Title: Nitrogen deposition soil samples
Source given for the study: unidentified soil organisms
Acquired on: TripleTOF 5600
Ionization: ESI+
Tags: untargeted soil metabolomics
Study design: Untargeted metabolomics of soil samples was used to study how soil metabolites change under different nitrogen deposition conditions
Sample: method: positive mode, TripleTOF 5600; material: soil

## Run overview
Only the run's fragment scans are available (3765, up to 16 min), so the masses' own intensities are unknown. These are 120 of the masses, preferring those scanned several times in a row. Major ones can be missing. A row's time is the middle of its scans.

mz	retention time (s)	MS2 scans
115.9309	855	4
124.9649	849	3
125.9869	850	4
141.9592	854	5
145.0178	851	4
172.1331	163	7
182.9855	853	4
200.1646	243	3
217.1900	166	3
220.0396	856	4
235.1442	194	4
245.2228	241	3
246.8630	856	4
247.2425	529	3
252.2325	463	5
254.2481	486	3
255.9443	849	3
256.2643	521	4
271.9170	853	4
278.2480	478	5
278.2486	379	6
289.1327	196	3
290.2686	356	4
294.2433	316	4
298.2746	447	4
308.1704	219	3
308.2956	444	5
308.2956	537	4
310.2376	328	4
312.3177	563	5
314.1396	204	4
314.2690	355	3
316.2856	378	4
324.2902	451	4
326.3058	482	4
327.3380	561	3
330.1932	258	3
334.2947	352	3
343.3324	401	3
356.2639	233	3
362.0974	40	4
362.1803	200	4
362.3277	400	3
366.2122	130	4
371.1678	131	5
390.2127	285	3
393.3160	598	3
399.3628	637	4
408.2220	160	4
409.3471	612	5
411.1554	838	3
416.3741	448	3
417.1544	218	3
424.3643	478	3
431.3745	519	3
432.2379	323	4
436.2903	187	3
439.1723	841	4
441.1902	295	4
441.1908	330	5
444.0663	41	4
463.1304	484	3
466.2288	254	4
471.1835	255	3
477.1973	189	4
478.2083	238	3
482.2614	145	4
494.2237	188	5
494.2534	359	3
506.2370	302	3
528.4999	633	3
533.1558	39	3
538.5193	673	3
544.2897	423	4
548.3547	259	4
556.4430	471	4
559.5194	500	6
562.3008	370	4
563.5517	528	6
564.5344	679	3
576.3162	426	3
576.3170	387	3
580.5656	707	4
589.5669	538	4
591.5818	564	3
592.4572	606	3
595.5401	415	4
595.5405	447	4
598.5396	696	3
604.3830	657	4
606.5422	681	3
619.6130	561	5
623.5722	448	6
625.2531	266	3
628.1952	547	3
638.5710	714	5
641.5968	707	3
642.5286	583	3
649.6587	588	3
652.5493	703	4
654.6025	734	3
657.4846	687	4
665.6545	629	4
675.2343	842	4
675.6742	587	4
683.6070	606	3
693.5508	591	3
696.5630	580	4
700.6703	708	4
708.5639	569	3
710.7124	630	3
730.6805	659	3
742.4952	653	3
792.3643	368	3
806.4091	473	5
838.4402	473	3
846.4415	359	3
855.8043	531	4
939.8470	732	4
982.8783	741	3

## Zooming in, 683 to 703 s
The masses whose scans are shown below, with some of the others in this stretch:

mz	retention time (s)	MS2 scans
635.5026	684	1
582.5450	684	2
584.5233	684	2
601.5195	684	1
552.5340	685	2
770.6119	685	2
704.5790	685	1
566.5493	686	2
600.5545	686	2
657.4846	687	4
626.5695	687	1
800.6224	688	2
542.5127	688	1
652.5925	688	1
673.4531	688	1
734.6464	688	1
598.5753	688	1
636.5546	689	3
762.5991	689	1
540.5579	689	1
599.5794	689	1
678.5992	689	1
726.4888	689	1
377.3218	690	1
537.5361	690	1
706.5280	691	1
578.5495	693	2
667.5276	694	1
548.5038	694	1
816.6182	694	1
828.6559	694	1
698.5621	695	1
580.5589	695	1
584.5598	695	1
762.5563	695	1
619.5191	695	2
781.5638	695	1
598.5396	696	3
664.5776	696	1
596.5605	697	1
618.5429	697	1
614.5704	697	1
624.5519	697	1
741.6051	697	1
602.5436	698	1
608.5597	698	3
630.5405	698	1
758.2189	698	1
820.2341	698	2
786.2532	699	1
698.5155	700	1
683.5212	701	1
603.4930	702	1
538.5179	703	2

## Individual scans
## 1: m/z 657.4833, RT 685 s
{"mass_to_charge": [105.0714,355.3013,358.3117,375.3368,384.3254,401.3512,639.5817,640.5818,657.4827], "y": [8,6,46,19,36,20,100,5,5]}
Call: Composition C39H70KO5+; not identified further. This ion alone may not settle the call. (p = 0.92).
Fragment ions:
- 105.0714 C8H9+
- 355.3013 C25H39O+
- 375.3368 C24H48K+
- 401.3512 C26H50K+
- 657.4827 C39H70KO5+ (precursor)

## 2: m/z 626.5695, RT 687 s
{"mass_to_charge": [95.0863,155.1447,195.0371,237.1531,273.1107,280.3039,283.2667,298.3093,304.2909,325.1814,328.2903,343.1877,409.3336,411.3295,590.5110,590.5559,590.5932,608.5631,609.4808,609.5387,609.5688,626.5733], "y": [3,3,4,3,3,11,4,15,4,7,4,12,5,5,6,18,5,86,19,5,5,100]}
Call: A weak lead: Cer 38:1;O4, C38H75NO5, [M+H]+. (p = 0.58).
Fragment ions:
- 298.3093 C19H40NO+
- 590.5559 C38H72NO3+
- 608.5631 C38H74NO4+
- 626.5733 C38H76NO5+ (precursor)

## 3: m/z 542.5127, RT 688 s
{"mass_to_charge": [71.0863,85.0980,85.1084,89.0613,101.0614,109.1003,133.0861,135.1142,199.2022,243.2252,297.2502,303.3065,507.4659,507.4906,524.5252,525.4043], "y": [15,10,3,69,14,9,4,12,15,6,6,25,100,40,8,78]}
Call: Ion formula probably C33H68NO4+. This scan alone may not settle the call.

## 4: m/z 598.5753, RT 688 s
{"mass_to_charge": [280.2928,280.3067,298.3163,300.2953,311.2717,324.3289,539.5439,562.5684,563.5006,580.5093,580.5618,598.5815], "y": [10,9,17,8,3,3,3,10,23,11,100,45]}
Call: Likely formula C37H75NO4 ([M+H]+, ion C37H76NO4+). (p = 0.92).
Fragment ions:
- 580.5618 C37H74NO3+
- 598.5815 C37H76NO4+ (precursor)

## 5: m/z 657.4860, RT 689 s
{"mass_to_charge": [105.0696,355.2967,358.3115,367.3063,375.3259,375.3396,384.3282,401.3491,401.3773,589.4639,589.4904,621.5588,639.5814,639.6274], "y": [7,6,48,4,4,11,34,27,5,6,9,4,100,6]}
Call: Composition C39H70KO5+; not identified further. This ion alone may not settle the call. Much of the strong signal is not assigned to this ion.

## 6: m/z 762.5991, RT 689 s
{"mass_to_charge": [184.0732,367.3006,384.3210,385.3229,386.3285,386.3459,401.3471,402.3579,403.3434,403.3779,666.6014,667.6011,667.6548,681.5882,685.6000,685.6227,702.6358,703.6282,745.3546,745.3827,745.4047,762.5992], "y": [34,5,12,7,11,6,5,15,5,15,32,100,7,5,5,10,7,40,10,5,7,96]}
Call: A weak lead: PC 34:0, C42H85NO8P, [M]+. (p = 0.61).
Fragment ions:
- 184.0732 C5H15NO4P+
- 386.3285 C22H44NO4+
- 386.3459 C26H44NO+
- 402.3579 C23H48NO4+
- 403.3434 C23H47O5+
- 403.3779 C24H51O4+
- 762.5992 C42H85NO8P+ (precursor)

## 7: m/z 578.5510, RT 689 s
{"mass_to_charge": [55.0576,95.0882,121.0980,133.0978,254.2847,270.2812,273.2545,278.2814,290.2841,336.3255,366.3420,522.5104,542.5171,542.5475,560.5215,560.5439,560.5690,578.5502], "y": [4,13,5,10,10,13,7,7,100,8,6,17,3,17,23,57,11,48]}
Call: Likely formula C37H71NO3 ([M+H]+, ion C37H72NO3+). This scan alone may not settle the call. (p = 0.79).
Fragment ions:
- 254.2847 C17H36N+
- 270.2812 C17H36NO+
- 290.2841 C20H36N+
- 336.3255 C22H42NO+
- 560.5439 C37H70NO2+
- 578.5502 C37H72NO3+ (precursor)

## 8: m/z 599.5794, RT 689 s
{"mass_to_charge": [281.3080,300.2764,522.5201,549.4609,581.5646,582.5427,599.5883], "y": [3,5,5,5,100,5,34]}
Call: Tentative formulas, best first: C41H75O2+ 0.66. Top candidate: [M+H]+ of C41H74O2. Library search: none.

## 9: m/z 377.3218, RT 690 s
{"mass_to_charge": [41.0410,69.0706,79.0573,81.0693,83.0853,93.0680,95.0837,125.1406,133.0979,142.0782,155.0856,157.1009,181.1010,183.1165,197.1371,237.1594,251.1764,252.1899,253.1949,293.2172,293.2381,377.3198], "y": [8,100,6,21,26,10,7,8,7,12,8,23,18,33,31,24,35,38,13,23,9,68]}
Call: Composition C28H41+; not identified further. (p = 0.99).
Fragment ions:
- 69.0706 C5H9+
- 81.0693 C6H9+
- 83.0853 C6H11+
- 155.0856 C12H11+
- 157.1009 C12H13+
- 181.1010 C14H13+
- 183.1165 C14H15+
- 377.3198 C28H41+ (precursor)
Ranked candidates for C28H44O2 [M+H-2H2O]+:
- 0.09 CC(C)C(C)C=CC(C)C1CC=C2C3=C(CCC21C)C1(C)CCC(O)CC1(O)CC3 (in silico)
- 0.07 5,6-Epoxyergosterol, CC(C)C(C)C=CC(C)C1CCC2C3=CC4OC45CC(O)CCC5(C)C3CCC21C
- 0.03 CC(C)C(C)C=CC(C)C1CCC2C3=CC(O)C4CC(O)CCC4(C)C3=CCC21C (in silico)
- 0.81 other

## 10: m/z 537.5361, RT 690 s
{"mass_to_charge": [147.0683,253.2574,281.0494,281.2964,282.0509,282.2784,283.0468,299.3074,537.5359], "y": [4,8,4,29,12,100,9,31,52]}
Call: Likely N-[2-(hexadecanoylamino)ethyl]hexadecanamide, CCCCCCCCCCCCCCCC(=O)NCCNC(=O)CCCCCCCCCCCCCCC or a close isomer (C34H68N2O2, [M+H]+). (p = 0.70).
Fragment ions:
- 281.2964 C18H37N2+
- 282.2784 C18H36NO+
- 299.3074 C18H39N2O+
- 537.5359 C34H69N2O2+ (precursor)

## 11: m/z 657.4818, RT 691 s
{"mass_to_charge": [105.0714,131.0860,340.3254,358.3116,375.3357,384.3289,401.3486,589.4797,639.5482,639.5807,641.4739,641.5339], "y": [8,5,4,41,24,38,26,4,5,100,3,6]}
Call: Ion formula probably C39H70KO5+. This ion alone may not settle the call. Much of the strong signal is not assigned to this ion.

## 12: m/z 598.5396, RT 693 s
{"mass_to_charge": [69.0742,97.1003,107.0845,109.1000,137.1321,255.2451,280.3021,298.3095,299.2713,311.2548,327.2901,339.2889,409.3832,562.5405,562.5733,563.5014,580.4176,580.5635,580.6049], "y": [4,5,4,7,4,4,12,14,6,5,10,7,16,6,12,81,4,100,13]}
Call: Composition C36H72NO5+; not identified further.

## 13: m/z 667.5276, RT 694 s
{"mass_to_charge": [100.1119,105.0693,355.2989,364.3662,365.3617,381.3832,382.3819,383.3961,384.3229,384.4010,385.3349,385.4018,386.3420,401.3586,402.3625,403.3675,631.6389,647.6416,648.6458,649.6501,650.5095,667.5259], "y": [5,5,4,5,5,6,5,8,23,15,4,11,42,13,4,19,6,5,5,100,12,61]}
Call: Ion formula probably C41H72NaO5+. This ion alone may not settle the call.

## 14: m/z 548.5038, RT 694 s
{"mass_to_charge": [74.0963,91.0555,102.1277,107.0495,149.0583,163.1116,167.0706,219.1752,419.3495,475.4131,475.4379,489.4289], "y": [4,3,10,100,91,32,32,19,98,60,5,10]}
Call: Likely Irganox 1076, CCCCCCCCCCCCCCCCCCOC(=O)CCc1cc(C(C)(C)C)c(O)c(C(C)(C)C)c1 or a close isomer (C35H62O3, [M+NH4]+). (p = 0.72).
Fragment ions:
- 107.0495 C7H7O+
- 163.1116 C11H15O+
- 167.0706 C9H11O3+
- 219.1752 C15H23O+
- 419.3495 C27H47O3+
- 475.4131 C31H55O3+
- 489.4289 C32H57O3+

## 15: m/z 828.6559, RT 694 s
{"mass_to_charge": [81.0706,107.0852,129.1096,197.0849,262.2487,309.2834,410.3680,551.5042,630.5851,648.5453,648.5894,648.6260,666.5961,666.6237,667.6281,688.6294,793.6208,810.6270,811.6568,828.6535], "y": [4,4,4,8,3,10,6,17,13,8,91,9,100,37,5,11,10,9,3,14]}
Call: Probably HexCer 41:2;O4, C47H89NO10, as [M+H]+. (p = 0.77).
Fragment ions:
- 107.0852 C8H11+
- 551.5042 C35H67O4+
- 630.5851 C41H76NO3+
- 648.5453 C36H74NO8+
- 648.5894 C41H78NO4+
- 648.6260 C42H82NO3+
- 666.6237 C45H80NO2+
- 688.6294 C44H82NO4+
- 793.6208 C47H85O9+
- 828.6535 C47H90NO10+ (precursor)

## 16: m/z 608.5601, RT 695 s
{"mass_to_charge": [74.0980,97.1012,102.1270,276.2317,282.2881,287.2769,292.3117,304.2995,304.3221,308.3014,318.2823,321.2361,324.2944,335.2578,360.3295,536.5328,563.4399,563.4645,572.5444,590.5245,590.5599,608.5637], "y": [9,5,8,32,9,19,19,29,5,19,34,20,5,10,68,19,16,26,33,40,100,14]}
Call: Ion formula probably C38H74NO4+.

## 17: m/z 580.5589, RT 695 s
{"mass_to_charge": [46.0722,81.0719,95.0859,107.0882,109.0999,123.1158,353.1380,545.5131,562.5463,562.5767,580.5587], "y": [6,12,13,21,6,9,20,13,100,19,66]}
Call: Losses from the precursor: H2O to 562.5463. Low-mass fragments fit 95.0859 C7H11+. No formula scored well. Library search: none.

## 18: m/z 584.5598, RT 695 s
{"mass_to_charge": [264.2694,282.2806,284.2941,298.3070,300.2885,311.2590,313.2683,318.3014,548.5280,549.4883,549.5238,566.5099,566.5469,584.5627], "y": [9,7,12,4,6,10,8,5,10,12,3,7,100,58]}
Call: Likely formula C36H73NO4 ([M+H]+, ion C36H74NO4+). (p = 0.98).
Fragment ions:
- 264.2694 C18H34N+
- 282.2806 C18H36NO+
- 284.2941 C18H38NO+
- 300.2885 C18H38NO2+
- 311.2590 C19H35O3+
- 318.3014 C18H40NO3+
- 566.5469 C36H72NO3+
- 584.5627 C36H74NO4+ (precursor)

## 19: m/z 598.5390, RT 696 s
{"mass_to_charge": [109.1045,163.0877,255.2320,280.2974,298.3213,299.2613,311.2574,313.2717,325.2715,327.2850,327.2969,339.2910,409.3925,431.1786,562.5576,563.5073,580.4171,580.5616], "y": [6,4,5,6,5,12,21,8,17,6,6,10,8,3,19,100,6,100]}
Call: Composition C36H72NO5+; not identified further. (p = 0.99).
Fragment ions:
- 255.2320 C16H31O2+
- 311.2574 C19H35O3+
- 313.2717 C19H37O3+
- 325.2715 C20H37O3+
- 339.2910 C21H39O3+
- 563.5073 C36H67O4+

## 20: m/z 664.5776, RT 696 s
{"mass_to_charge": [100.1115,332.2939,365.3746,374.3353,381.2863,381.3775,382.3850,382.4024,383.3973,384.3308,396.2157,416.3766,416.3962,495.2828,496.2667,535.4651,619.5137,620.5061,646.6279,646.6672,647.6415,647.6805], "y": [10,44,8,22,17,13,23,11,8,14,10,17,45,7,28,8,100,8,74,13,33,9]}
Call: Ion formula probably C41H76NO5+. The selected precursor is its M+2 isotope peak.

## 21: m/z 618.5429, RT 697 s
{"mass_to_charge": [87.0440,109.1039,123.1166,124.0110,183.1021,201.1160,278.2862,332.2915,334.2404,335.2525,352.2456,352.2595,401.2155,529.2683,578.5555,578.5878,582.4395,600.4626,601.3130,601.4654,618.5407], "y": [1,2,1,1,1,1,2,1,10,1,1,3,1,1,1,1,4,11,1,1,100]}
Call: Composition C37H73NNaO4+; not identified further. This ion alone may not settle the call.

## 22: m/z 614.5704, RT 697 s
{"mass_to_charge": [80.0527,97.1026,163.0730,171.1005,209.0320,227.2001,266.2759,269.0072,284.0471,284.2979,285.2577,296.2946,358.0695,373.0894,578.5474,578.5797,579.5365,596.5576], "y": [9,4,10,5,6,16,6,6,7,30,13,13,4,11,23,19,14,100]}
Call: A weak lead: Cer 37:0;O4, C37H75NO5, [M+H]+. (p = 0.59).
Fragment ions:
- 171.1005 C9H15O3+
- 227.2001 C14H27O2+
- 284.2979 C18H38NO+
- 285.2577 C21H33+
- 296.2946 C19H38NO+
- 578.5474 C37H72NO3+
- 579.5365 C37H71O4+
- 596.5576 C37H74NO4+

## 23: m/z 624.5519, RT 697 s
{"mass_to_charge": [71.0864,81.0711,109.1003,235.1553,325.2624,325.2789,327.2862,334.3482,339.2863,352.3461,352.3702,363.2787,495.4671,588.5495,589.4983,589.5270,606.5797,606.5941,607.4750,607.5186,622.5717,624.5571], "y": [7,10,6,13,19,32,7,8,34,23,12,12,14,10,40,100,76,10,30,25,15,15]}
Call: Ion formula probably C38H74NO5+.

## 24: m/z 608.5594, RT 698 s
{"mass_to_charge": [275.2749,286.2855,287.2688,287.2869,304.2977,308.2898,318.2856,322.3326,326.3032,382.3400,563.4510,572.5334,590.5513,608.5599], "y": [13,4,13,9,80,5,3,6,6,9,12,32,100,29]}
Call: Probably Cer 38:2;O3, C38H73NO4, as [M+H]+. (p = 0.81).
Fragment ions:
- 275.2749 C20H35+
- 304.2977 C21H38N+
- 326.3032 C20H40NO2+
- 590.5513 C38H72NO3+
- 608.5599 C38H74NO4+ (precursor)

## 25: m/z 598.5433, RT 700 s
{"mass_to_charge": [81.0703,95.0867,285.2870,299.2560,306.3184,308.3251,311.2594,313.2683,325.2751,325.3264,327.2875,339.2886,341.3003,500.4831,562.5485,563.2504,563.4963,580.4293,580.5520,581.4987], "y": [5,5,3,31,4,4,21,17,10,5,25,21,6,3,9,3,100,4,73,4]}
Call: Composition C36H72NO5+; not identified further.

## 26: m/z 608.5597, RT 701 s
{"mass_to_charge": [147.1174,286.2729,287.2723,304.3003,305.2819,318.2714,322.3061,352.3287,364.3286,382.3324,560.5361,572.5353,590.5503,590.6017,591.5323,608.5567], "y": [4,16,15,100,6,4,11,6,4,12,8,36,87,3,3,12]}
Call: Probably Cer 38:2;O3, C38H73NO4, as [M+H]+. (p = 0.83).
Fragment ions:
- 286.2729 C17H36NO2+
- 287.2723 C21H35+
- 304.3003 C21H38N+
- 305.2819 C21H37O+
- 382.3324 C23H44NO3+
- 560.5361 C37H70NO2+
- 590.5503 C38H72NO3+
- 608.5567 C38H74NO4+ (precursor)

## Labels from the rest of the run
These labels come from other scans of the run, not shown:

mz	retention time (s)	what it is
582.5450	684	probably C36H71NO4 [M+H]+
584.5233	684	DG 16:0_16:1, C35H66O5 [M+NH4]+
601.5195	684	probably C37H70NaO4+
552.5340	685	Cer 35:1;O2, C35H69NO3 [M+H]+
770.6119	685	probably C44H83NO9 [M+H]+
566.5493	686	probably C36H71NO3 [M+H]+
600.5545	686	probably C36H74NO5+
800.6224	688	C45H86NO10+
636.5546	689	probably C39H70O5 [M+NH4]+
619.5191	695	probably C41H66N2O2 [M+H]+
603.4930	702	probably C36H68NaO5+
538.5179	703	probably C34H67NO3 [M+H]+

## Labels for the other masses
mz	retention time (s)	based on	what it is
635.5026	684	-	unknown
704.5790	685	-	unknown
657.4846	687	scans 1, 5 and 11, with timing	probably [M+K]+ of the molecule that gives 636.5546 (C39H70O5)
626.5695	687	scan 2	tentatively Cer 38:1;O4, C38H75NO5 [M+H]+
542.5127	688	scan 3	tentatively C33H68NO4+
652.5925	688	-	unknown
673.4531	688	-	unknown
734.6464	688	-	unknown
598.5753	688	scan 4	probably C37H75NO4 [M+H]+
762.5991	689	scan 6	tentatively PC 34:0, C42H85NO8P [M]+
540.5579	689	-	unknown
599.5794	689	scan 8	unknown
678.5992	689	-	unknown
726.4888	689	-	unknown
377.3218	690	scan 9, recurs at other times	C28H41+ (perhaps background, or a peak's tail)
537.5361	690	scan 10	likely N-[2-(hexadecanoylamino)ethyl]hexadecanamide or an isomer, C34H68N2O2 [M+H]+, usually a lab contaminant
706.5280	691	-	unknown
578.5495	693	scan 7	probably C37H71NO3 [M+H]+
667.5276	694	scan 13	tentatively C41H72NaO5+
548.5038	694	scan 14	likely Irganox 1076 or an isomer, C35H62O3 [M+NH4]+, usually a lab contaminant
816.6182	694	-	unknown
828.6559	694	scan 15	likely HexCer 41:2;O4, C47H89NO10 [M+H]+
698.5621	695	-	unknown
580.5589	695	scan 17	unknown
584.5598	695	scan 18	probably C36H73NO4 [M+H]+
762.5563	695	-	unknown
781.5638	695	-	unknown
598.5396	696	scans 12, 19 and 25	probably C36H72NO5+
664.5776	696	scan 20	perhaps an isotope peak of C41H76NO5+
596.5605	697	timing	probably [M+H-H2O]+ of the molecule that gives 614.5704 (tentatively Cer 37:0;O4)
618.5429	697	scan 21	probably C37H73NNaO4+
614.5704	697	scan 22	tentatively Cer 37:0;O4, C37H75NO5 [M+H]+
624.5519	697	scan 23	tentatively C38H74NO5+
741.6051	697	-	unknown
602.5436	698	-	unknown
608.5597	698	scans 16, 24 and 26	likely Cer 38:2;O3, C38H73NO4 [M+H]+
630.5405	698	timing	probably [M+Na]+ of the molecule that gives 608.5597 (likely Cer 38:2;O3)
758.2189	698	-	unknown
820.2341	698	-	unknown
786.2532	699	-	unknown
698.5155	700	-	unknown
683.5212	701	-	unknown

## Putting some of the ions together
- At 689 s, 2 masses probably come from one molecule, C39H70O5: 636.5546 [M+NH4]+ and 657.4846 [M+K]+.
- At 697 s, 2 masses probably come from one molecule, tentatively Cer 37:0;O4 (C37H75NO5): 614.5704 [M+H]+ and 596.5605 [M+H-H2O]+.
- At 698 s, 2 masses probably come from one molecule, likely Cer 38:2;O3 (C38H73NO4): 608.5597 [M+H]+ and 630.5405 [M+Na]+.